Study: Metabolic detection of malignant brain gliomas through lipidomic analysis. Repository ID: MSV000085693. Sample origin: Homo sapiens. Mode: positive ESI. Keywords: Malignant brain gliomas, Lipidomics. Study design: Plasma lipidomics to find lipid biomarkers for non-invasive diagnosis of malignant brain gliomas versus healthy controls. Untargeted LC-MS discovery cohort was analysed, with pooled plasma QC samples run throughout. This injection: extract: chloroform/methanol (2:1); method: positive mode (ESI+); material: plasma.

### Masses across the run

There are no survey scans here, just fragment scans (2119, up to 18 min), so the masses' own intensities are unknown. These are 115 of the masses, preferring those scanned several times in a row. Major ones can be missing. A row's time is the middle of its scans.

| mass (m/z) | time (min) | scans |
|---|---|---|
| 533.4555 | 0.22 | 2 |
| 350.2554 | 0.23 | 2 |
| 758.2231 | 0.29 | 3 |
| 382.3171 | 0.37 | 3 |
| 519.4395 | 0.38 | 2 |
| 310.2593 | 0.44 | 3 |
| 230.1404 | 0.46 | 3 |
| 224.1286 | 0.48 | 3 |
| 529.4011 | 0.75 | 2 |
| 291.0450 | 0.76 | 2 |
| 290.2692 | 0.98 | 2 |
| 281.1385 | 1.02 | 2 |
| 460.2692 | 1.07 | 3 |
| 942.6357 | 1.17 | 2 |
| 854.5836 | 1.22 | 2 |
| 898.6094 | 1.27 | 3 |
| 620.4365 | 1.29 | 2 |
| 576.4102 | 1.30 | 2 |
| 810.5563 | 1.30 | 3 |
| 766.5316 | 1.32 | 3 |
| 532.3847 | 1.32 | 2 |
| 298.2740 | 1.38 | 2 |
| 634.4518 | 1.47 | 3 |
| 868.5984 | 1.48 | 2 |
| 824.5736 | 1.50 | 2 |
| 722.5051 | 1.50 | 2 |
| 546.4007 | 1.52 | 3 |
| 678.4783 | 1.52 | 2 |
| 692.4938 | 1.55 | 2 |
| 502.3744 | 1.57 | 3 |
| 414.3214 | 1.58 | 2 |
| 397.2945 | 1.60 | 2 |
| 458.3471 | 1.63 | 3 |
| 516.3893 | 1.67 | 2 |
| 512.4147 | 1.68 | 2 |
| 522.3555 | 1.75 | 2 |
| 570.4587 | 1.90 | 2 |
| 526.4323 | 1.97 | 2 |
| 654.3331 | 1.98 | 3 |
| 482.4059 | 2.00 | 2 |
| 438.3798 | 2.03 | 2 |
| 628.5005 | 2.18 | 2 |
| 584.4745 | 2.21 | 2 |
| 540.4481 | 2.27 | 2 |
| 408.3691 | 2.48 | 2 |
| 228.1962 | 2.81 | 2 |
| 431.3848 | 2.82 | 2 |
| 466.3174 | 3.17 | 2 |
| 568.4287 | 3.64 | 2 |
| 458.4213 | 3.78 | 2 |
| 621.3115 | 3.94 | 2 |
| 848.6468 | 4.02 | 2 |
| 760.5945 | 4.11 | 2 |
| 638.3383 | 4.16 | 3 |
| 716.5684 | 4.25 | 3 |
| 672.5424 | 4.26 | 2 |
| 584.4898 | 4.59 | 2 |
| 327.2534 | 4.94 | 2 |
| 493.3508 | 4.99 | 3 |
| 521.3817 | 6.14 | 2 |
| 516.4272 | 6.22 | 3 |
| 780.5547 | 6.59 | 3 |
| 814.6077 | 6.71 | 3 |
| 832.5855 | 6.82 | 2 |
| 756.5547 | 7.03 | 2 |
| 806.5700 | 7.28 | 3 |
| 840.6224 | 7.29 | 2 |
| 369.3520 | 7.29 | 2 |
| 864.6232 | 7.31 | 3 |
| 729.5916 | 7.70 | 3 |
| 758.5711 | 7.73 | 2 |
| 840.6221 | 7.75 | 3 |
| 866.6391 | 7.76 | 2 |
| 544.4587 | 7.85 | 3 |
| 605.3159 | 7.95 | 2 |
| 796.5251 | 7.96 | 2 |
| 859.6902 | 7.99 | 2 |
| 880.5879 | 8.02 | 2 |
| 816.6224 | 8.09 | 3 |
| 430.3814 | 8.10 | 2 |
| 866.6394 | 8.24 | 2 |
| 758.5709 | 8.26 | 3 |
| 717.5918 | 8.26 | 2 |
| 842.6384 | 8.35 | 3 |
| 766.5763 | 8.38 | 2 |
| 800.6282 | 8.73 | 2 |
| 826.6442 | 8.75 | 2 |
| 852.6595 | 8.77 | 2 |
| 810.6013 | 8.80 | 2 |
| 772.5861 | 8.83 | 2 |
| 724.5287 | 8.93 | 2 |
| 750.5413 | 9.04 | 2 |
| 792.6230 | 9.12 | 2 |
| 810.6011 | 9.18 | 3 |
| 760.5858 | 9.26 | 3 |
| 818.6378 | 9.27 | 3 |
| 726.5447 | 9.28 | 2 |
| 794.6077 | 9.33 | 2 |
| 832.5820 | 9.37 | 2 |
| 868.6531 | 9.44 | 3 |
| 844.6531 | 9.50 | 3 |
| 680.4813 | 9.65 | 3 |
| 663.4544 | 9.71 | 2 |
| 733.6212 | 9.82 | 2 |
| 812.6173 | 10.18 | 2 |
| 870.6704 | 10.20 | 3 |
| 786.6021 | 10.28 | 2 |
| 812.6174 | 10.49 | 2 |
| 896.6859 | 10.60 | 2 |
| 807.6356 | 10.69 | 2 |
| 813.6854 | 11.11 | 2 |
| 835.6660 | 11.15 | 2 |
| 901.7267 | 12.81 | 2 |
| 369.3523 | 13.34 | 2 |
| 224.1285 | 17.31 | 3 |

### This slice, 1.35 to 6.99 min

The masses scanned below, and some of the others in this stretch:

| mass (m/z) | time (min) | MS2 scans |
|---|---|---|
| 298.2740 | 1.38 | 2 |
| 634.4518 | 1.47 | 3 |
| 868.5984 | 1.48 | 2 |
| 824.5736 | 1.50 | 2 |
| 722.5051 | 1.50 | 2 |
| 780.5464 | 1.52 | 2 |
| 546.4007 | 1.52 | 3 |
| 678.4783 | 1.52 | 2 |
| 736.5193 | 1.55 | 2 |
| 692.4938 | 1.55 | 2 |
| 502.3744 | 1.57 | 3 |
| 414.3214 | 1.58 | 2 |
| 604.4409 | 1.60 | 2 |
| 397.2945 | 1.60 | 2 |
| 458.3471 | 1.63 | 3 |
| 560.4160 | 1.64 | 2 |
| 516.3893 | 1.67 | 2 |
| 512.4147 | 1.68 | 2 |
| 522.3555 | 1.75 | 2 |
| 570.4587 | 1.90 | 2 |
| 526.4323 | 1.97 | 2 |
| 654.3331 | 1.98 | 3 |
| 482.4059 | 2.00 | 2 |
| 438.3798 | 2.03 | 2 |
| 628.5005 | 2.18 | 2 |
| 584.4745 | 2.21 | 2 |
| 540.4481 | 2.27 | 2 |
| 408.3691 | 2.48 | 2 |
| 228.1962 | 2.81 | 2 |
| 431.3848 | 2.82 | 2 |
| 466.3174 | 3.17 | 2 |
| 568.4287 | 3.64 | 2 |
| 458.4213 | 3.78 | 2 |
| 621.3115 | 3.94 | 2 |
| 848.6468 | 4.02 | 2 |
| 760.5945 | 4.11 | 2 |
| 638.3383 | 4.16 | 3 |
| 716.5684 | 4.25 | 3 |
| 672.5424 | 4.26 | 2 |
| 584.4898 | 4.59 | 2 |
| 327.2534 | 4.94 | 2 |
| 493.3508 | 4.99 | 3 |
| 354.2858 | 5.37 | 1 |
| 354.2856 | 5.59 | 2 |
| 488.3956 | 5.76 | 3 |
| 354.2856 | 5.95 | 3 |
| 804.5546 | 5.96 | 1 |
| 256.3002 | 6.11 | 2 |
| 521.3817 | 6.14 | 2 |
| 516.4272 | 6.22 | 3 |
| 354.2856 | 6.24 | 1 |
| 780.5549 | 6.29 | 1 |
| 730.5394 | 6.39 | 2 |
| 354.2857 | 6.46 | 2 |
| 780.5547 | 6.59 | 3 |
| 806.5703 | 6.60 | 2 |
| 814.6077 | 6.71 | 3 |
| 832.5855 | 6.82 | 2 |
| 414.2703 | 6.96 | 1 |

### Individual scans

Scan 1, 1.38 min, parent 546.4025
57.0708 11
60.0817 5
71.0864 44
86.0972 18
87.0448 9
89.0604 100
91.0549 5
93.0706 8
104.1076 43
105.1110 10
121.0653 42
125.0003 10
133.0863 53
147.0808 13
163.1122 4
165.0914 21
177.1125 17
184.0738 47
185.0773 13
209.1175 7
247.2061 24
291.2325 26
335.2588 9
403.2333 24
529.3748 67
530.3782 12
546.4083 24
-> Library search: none. Ranked ion formulas (unconfirmed): C29H56NO8+, score 0.42. Small ions: 133.0863 C6H13O3+, 121.0653 C8H9O+, 104.1076 C5H14NO+, 93.0706 C7H9+, 91.0549 C7H7+, 89.0604 C4H9O2+, 87.0448 C4H7O2+, 86.0972 C5H12N+, 71.0864 C5H11+, 60.0817 C3H10N+, 57.0708 C4H9+. Commonly read as 133.0863 (polyethylene glycol unit), 104.1076 (choline), 89.0604 (polyethylene glycol unit), though other structures fit.

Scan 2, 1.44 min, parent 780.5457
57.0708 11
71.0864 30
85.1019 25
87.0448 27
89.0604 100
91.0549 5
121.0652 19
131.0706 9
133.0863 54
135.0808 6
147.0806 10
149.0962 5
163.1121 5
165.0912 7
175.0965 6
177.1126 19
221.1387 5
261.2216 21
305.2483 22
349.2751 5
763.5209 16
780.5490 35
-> C40H78NO13+; most likely C40H74O13 as [M+NH4]+. No structure assigned. (p = 0.90).
Fragment ions: 57.0708: C4H9+; 71.0864: C5H11+; 85.1019: C6H13+; 87.0448: C4H7O2+; 89.0604: C4H9O2+; 91.0549: C7H7+; 121.0652: C8H9O+; 131.0706: C6H11O3+; 133.0863: C6H13O3+; 135.0808: C9H11O+; 147.0806: C10H11O+; 149.0962: C10H13O+; 163.1121: C11H15O+; 165.0912: C10H13O2+; 175.0965: C8H15O4+; 177.1126: C8H17O4+; 221.1387: C10H21O5+; 261.2216: C18H29O+; 305.2483: C20H33O2+; 349.2751: C22H37O3+; 780.5490: C40H78NO13+ (precursor)
Candidates for C40H74O13 [M+NH4]+, with the chance of each: 13% CCCCCCCCCCc1ccc(OCCOCCOCCOCCOCCOCCOCCOCCOCCOCCOCCOCCO)cc1 (in silico); 87% none of these

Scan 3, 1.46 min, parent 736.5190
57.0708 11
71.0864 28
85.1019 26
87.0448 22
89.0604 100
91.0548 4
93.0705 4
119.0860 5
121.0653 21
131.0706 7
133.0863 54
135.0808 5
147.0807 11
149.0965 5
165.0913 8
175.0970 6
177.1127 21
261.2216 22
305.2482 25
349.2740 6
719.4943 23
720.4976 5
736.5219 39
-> C38H74NO12+; most likely C38H70O12 as [M+NH4]+. No structure assigned. (p = 0.80).
Fragment ions: 57.0708: C4H9+; 71.0864: C5H11+; 85.1019: C6H13+; 87.0448: C4H7O2+; 89.0604: C4H9O2+; 91.0548: C7H7+; 93.0705: C7H9+; 119.0860: C9H11+; 121.0653: C8H9O+; 131.0706: C6H11O3+; 133.0863: C6H13O3+; 135.0808: C9H11O+; 147.0807: C10H11O+; 149.0965: C10H13O+; 165.0913: C10H13O2+; 175.0970: C8H15O4+; 177.1127: C8H17O4+; 261.2216: C18H29O+; 305.2482: C20H33O2+; 736.5219: C38H74NO12+ (precursor)
Candidates for C38H70O12 [M+NH4]+, with the chance of each: 12% CCCCCCCCCCc1ccc(OCCOCCOCCOCCOCCOCCOCCOCCOCCOCCOCCO)cc1 (in silico); 88% none of these

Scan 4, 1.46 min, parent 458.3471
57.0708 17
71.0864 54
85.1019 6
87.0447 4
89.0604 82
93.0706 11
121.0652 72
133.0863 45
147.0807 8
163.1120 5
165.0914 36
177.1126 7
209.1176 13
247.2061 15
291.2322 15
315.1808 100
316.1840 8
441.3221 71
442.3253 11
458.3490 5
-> C25H48NO6+; most likely C25H44O6 as [M+NH4]+. No structure assigned. (p = 0.98).
Fragment ions: 57.0708: C4H9+; 71.0864: C5H11+; 85.1019: C6H13+; 87.0447: C4H7O2+; 93.0706: C7H9+; 121.0652: C8H9O+; 147.0807: C10H11O+; 163.1120: C11H15O+; 165.0914: C10H13O2+; 209.1176: C12H17O3+; 247.2061: C17H27O+; 315.1808: C16H27O6+; 441.3221: C25H45O6+ loss of NH3; 458.3490: C25H48NO6+ (precursor)
Candidates for C25H44O6 [M+NH4]+, with the chance of each: 28% CCCCCCC(C)(C)c1ccc(OCCOCCOCCOCCOCCO)cc1; 14% CCCCCCCCCc1ccc(OCCOCCOCCOCCOCCO)cc1; 58% none of these

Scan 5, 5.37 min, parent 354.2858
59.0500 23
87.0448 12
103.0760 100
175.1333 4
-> C17H40NO6+; most likely C17H36O6 as [M+NH4]+. No structure assigned. (p = 0.95). Likely class: Organooxygen compounds.
Fragment ions: 59.0500: C3H7O+; 87.0448: C4H7O2+; 103.0760: C5H11O2+; 175.1333: C9H19O3+
Candidates for C17H36O6 [M+NH4]+, with the chance of each: 42% CCCCOCCOCCOCOCCOCCOCCCC; 58% none of these

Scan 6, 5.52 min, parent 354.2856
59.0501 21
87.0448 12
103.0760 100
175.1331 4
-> C17H40NO6+; most likely C17H36O6 as [M+NH4]+. No structure assigned. (p = 0.95).
Fragment ions: 59.0501: C3H7O+; 87.0448: C4H7O2+; 103.0760: C5H11O2+; 175.1331: C9H19O3+
Candidates for C17H36O6 [M+NH4]+, with the chance of each: 42% CCCCOCCOCCOCOCCOCCOCCCC; 58% none of these

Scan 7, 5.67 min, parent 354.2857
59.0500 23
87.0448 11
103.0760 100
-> C17H40NO6+; most likely C17H36O6 as [M+NH4]+. No structure assigned. (p = 0.95). Likely class: Organooxygen compounds.
Fragment ions: 59.0500: C3H7O+; 87.0448: C4H7O2+; 103.0760: C5H11O2+
Candidates for C17H36O6 [M+NH4]+, with the chance of each: 42% CCCCOCCOCCOCOCCOCCOCCCC; 58% none of these

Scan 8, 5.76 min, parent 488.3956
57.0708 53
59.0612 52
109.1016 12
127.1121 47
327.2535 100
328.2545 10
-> Ion formula probably C27H54NO6+.
Fragment ions: 57.0708: C4H9+; 109.1016: C8H13+; 127.1121: C8H15O+; 327.2535: C19H35O4+

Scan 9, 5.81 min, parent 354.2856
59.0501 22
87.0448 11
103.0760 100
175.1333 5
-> C17H40NO6+; most likely C17H36O6 as [M+NH4]+. No structure assigned. (p = 0.95).
Fragment ions: 59.0501: C3H7O+; 87.0448: C4H7O2+; 103.0760: C5H11O2+; 175.1333: C9H19O3+
Candidates for C17H36O6 [M+NH4]+, with the chance of each: 42% CCCCOCCOCCOCOCCOCCOCCCC; 58% none of these

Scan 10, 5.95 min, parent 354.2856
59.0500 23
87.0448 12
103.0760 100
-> C17H40NO6+; most likely C17H36O6 as [M+NH4]+. No structure assigned. (p = 0.95). Likely class: Organooxygen compounds.
Fragment ions: 59.0500: C3H7O+; 87.0448: C4H7O2+; 103.0760: C5H11O2+
Candidates for C17H36O6 [M+NH4]+, with the chance of each: 42% CCCCOCCOCCOCOCCOCCOCCCC; 58% none of these

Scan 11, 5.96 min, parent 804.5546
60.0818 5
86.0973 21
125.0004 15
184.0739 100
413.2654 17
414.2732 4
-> phosphatidylcholine; PC 38:7; C46H78NO8P; [M+H]+. Sum composition; the individual chains are not resolved.
Fragment ions: 60.0818: C3H10N+; 86.0973: C5H12N+; 125.0004: C2H6O4P+; 184.0739: C5H15NO4P+

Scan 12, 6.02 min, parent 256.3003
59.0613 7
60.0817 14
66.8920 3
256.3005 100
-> The ion is C17H38N+. (p = 1.00).
Fragment ions: 60.0817: C3H10N+; 256.3005: C17H38N+ (precursor)

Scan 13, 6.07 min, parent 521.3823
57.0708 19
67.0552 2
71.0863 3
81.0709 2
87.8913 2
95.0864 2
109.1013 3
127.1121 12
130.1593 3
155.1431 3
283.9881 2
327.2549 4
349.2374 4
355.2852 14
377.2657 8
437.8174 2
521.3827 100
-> C29H54NaO6+; most likely C29H54O6 as [M+Na]+. No structure assigned. (p = 0.99).
Fragment ions: 57.0708: C4H9+; 67.0552: C5H7+; 71.0863: C5H11+; 81.0709: C6H9+; 95.0864: C7H11+; 109.1013: C8H13+; 127.1121: C8H15O+; 155.1431: C10H19O+; 327.2549: C19H35O4+; 349.2374: C19H34NaO4+; 521.3827: C29H54NaO6+ (precursor)

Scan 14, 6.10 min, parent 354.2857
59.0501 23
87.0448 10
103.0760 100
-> C17H40NO6+; most likely C17H36O6 as [M+NH4]+. No structure assigned. (p = 0.95).
Fragment ions: 59.0501: C3H7O+; 87.0448: C4H7O2+; 103.0760: C5H11O2+
Candidates for C17H36O6 [M+NH4]+, with the chance of each: 42% CCCCOCCOCCOCOCCOCCOCCCC; 58% none of these

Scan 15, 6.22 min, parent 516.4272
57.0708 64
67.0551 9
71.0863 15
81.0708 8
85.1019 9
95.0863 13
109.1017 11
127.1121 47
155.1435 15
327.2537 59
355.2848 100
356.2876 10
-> Appears at about the same time as scan 13, and together they fit one molecule, C29H54O6, as [M+Na]+ there and [M+NH4]+ here. The ion is then C29H58NO6+.
Fragment ions: 57.0708: C4H9+; 67.0551: C5H7+; 71.0863: C5H11+; 81.0708: C6H9+; 85.1019: C6H13+; 95.0863: C7H11+; 109.1017: C8H13+; 127.1121: C8H15O+; 155.1435: C10H19O+; 327.2537: C19H35O4+; 355.2848: C21H39O4+

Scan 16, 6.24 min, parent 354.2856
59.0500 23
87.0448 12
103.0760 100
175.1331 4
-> C17H40NO6+; most likely C17H36O6 as [M+NH4]+. No structure assigned. (p = 0.95).
Fragment ions: 59.0500: C3H7O+; 87.0448: C4H7O2+; 103.0760: C5H11O2+; 175.1331: C9H19O3+
Candidates for C17H36O6 [M+NH4]+, with the chance of each: 42% CCCCOCCOCCOCOCCOCCOCCCC; 58% none of these

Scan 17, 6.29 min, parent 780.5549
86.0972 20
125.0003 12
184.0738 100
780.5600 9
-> Fragments are those of a phosphatidylcholine. Mass fits PC 36:5, C44H78NO8P, as [M+H]+.
Fragment ions: 86.0972: C5H12N+; 125.0003: C2H6O4P+; 184.0738: C5H15NO4P+; 780.5600: C44H79NO8P+ (precursor)

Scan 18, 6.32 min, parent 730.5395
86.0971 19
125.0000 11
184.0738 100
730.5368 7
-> Fragments are those of a phosphatidylcholine. Mass fits PC 32:2, C40H76NO8P, as [M+H]+.
Fragment ions: 86.0971: C5H12N+; 125.0000: C2H6O4P+; 184.0738: C5H15NO4P+; 730.5368: C40H77NO8P+ (precursor)

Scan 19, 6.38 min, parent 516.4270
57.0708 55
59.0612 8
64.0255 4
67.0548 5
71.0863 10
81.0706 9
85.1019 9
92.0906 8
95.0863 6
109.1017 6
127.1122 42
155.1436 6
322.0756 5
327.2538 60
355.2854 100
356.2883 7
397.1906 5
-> This mass peaks at the same time as that of scan 13, and the two masses fit one molecule, C29H54O6, as [M+Na]+ there and [M+NH4]+ here. So this ion is probably C29H58NO6+.
Fragment ions: 57.0708: C4H9+; 67.0548: C5H7+; 71.0863: C5H11+; 81.0706: C6H9+; 85.1019: C6H13+; 95.0863: C7H11+; 109.1017: C8H13+; 127.1122: C8H15O+; 155.1436: C10H19O+; 327.2538: C19H35O4+; 355.2854: C21H39O4+

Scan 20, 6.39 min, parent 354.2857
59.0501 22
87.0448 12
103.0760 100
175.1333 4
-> C17H40NO6+; most likely C17H36O6 as [M+NH4]+. No structure assigned. (p = 0.95). Likely class: Organooxygen compounds.
Fragment ions: 59.0501: C3H7O+; 87.0448: C4H7O2+; 103.0760: C5H11O2+; 175.1333: C9H19O3+
Candidates for C17H36O6 [M+NH4]+, with the chance of each: 42% CCCCOCCOCCOCOCCOCCOCCCC; 58% none of these

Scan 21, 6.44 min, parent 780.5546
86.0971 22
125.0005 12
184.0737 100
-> Level 3: PC 36:5 | C44H78NO8P | [M+H]+. Only the total of carbons and double bonds is known.
Fragment ions: 86.0971: C5H12N+; 125.0005: C2H6O4P+; 184.0737: C5H15NO4P+

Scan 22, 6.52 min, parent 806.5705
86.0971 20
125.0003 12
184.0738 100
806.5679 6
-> Level 3: PC 38:6 | C46H80NO8P | [M+H]+.
Fragment ions: 86.0971: C5H12N+; 125.0003: C2H6O4P+; 184.0738: C5H15NO4P+; 806.5679: C46H81NO8P+ (precursor)

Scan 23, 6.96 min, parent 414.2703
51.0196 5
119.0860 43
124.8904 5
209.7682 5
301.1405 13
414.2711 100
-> Ion formula probably C24H38NaO4+. The selected precursor is its M+1 isotope peak. (p = 0.60)

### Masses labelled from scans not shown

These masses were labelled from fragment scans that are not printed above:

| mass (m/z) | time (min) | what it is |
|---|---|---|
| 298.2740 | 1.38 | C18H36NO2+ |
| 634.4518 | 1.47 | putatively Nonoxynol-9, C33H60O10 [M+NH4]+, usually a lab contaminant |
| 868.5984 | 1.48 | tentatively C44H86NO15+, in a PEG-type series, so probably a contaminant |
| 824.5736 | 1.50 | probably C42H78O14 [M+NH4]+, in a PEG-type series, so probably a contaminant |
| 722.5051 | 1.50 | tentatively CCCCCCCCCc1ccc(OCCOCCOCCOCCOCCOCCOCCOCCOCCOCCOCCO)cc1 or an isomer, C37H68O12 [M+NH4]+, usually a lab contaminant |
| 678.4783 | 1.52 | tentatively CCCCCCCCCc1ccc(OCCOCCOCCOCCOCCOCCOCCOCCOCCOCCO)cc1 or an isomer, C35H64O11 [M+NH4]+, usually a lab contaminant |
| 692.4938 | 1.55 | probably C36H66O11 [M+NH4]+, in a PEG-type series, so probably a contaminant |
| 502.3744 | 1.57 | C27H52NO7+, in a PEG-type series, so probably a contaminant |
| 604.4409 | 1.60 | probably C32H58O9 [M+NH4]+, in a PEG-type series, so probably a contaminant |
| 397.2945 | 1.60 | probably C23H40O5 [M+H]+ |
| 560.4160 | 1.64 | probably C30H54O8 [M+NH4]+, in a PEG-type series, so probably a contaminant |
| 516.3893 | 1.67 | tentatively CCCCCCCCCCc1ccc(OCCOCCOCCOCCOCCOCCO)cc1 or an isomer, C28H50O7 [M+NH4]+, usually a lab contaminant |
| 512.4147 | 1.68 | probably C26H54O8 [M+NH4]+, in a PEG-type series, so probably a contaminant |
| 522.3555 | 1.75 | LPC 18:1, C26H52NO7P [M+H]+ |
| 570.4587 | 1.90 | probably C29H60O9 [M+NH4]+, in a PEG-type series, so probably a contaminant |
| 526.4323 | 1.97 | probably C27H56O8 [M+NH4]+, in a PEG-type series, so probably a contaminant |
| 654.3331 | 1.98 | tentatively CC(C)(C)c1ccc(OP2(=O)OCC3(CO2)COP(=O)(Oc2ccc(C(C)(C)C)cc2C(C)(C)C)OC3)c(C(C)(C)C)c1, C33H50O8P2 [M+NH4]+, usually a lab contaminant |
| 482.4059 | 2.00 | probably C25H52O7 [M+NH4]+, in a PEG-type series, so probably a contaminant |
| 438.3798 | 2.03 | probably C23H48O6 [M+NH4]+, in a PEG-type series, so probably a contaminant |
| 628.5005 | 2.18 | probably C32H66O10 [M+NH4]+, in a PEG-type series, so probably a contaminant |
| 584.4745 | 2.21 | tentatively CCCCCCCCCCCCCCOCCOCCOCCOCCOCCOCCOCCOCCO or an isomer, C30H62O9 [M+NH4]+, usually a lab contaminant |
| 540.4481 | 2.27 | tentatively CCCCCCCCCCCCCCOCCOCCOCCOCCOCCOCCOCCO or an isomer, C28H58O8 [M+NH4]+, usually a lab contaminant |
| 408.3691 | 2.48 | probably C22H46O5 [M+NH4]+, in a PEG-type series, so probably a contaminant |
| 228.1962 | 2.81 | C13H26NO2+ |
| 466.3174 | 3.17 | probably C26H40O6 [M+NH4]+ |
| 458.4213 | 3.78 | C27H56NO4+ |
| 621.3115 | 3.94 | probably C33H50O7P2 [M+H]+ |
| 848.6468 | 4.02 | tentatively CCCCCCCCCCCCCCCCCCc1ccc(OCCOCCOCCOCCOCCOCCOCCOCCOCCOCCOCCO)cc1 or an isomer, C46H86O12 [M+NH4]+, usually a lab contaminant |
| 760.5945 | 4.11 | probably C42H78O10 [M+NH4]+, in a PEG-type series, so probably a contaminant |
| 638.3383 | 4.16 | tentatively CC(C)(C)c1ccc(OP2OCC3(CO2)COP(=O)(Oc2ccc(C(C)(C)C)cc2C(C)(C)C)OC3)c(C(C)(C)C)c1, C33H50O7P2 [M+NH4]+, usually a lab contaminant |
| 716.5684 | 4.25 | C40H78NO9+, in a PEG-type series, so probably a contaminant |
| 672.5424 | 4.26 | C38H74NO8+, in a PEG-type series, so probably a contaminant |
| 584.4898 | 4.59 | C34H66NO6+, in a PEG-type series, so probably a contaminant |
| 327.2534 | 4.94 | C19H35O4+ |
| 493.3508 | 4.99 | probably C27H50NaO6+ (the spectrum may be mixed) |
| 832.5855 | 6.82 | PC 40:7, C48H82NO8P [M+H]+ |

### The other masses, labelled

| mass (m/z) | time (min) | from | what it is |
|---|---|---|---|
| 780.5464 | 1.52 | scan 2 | probably C40H74O13 [M+NH4]+, in a PEG-type series, so probably a contaminant |
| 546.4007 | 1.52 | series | likely a PEG-type polymer or detergent, in a series 44.026 Da apart in neutral mass |
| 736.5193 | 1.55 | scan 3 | probably C38H70O12 [M+NH4]+, in a PEG-type series, so probably a contaminant |
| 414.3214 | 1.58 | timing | probably [M+NH4]+ of the molecule that gives 397.2945 (C23H40O5) |
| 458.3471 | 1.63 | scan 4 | probably C25H44O6 [M+NH4]+, in a PEG-type series, so probably a contaminant |
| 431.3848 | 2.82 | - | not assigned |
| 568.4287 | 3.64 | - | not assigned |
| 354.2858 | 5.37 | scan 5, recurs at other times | probably C17H36O6 [M+NH4]+ (perhaps background, or a peak's tail) |
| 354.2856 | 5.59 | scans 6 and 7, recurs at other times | probably C17H36O6 [M+NH4]+ (perhaps background, or a peak's tail) |
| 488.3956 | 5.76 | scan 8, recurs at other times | tentatively C27H54NO6+ (perhaps background, or a peak's tail) |
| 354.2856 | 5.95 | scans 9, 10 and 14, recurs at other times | probably C17H36O6 [M+NH4]+ (perhaps background, or a peak's tail) |
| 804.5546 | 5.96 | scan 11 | PC 38:7, C46H78NO8P [M+H]+ |
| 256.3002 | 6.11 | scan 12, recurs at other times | C17H38N+ (perhaps background, or a peak's tail) |
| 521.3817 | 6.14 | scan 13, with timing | probably [M+Na]+ of the molecule that gives 516.4272 (C29H54O6) |
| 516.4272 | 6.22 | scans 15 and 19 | probably C29H54O6 [M+NH4]+ |
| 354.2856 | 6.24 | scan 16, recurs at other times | probably C17H36O6 [M+NH4]+ (perhaps background, or a peak's tail) |
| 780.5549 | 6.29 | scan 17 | PC 36:5, C44H78NO8P [M+H]+ |
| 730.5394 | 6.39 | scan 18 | PC 32:2, C40H76NO8P [M+H]+ |
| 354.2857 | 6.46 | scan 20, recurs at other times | probably C17H36O6 [M+NH4]+ (perhaps background, or a peak's tail) |
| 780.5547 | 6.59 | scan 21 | PC 36:5, C44H78NO8P [M+H]+ |
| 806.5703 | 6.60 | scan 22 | PC 38:6, C46H80NO8P [M+H]+ |
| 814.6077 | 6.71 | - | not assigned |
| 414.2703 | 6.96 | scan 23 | perhaps an isotope peak of C24H38NaO4+ |

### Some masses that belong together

- At 1.60 min, 2 masses probably come from one molecule, C23H40O5: 397.2945 [M+H]+ and 414.3214 [M+NH4]+.
- At 6.22 min, 2 masses probably come from one molecule, C29H54O6: 516.4272 [M+NH4]+ and 521.3817 [M+Na]+.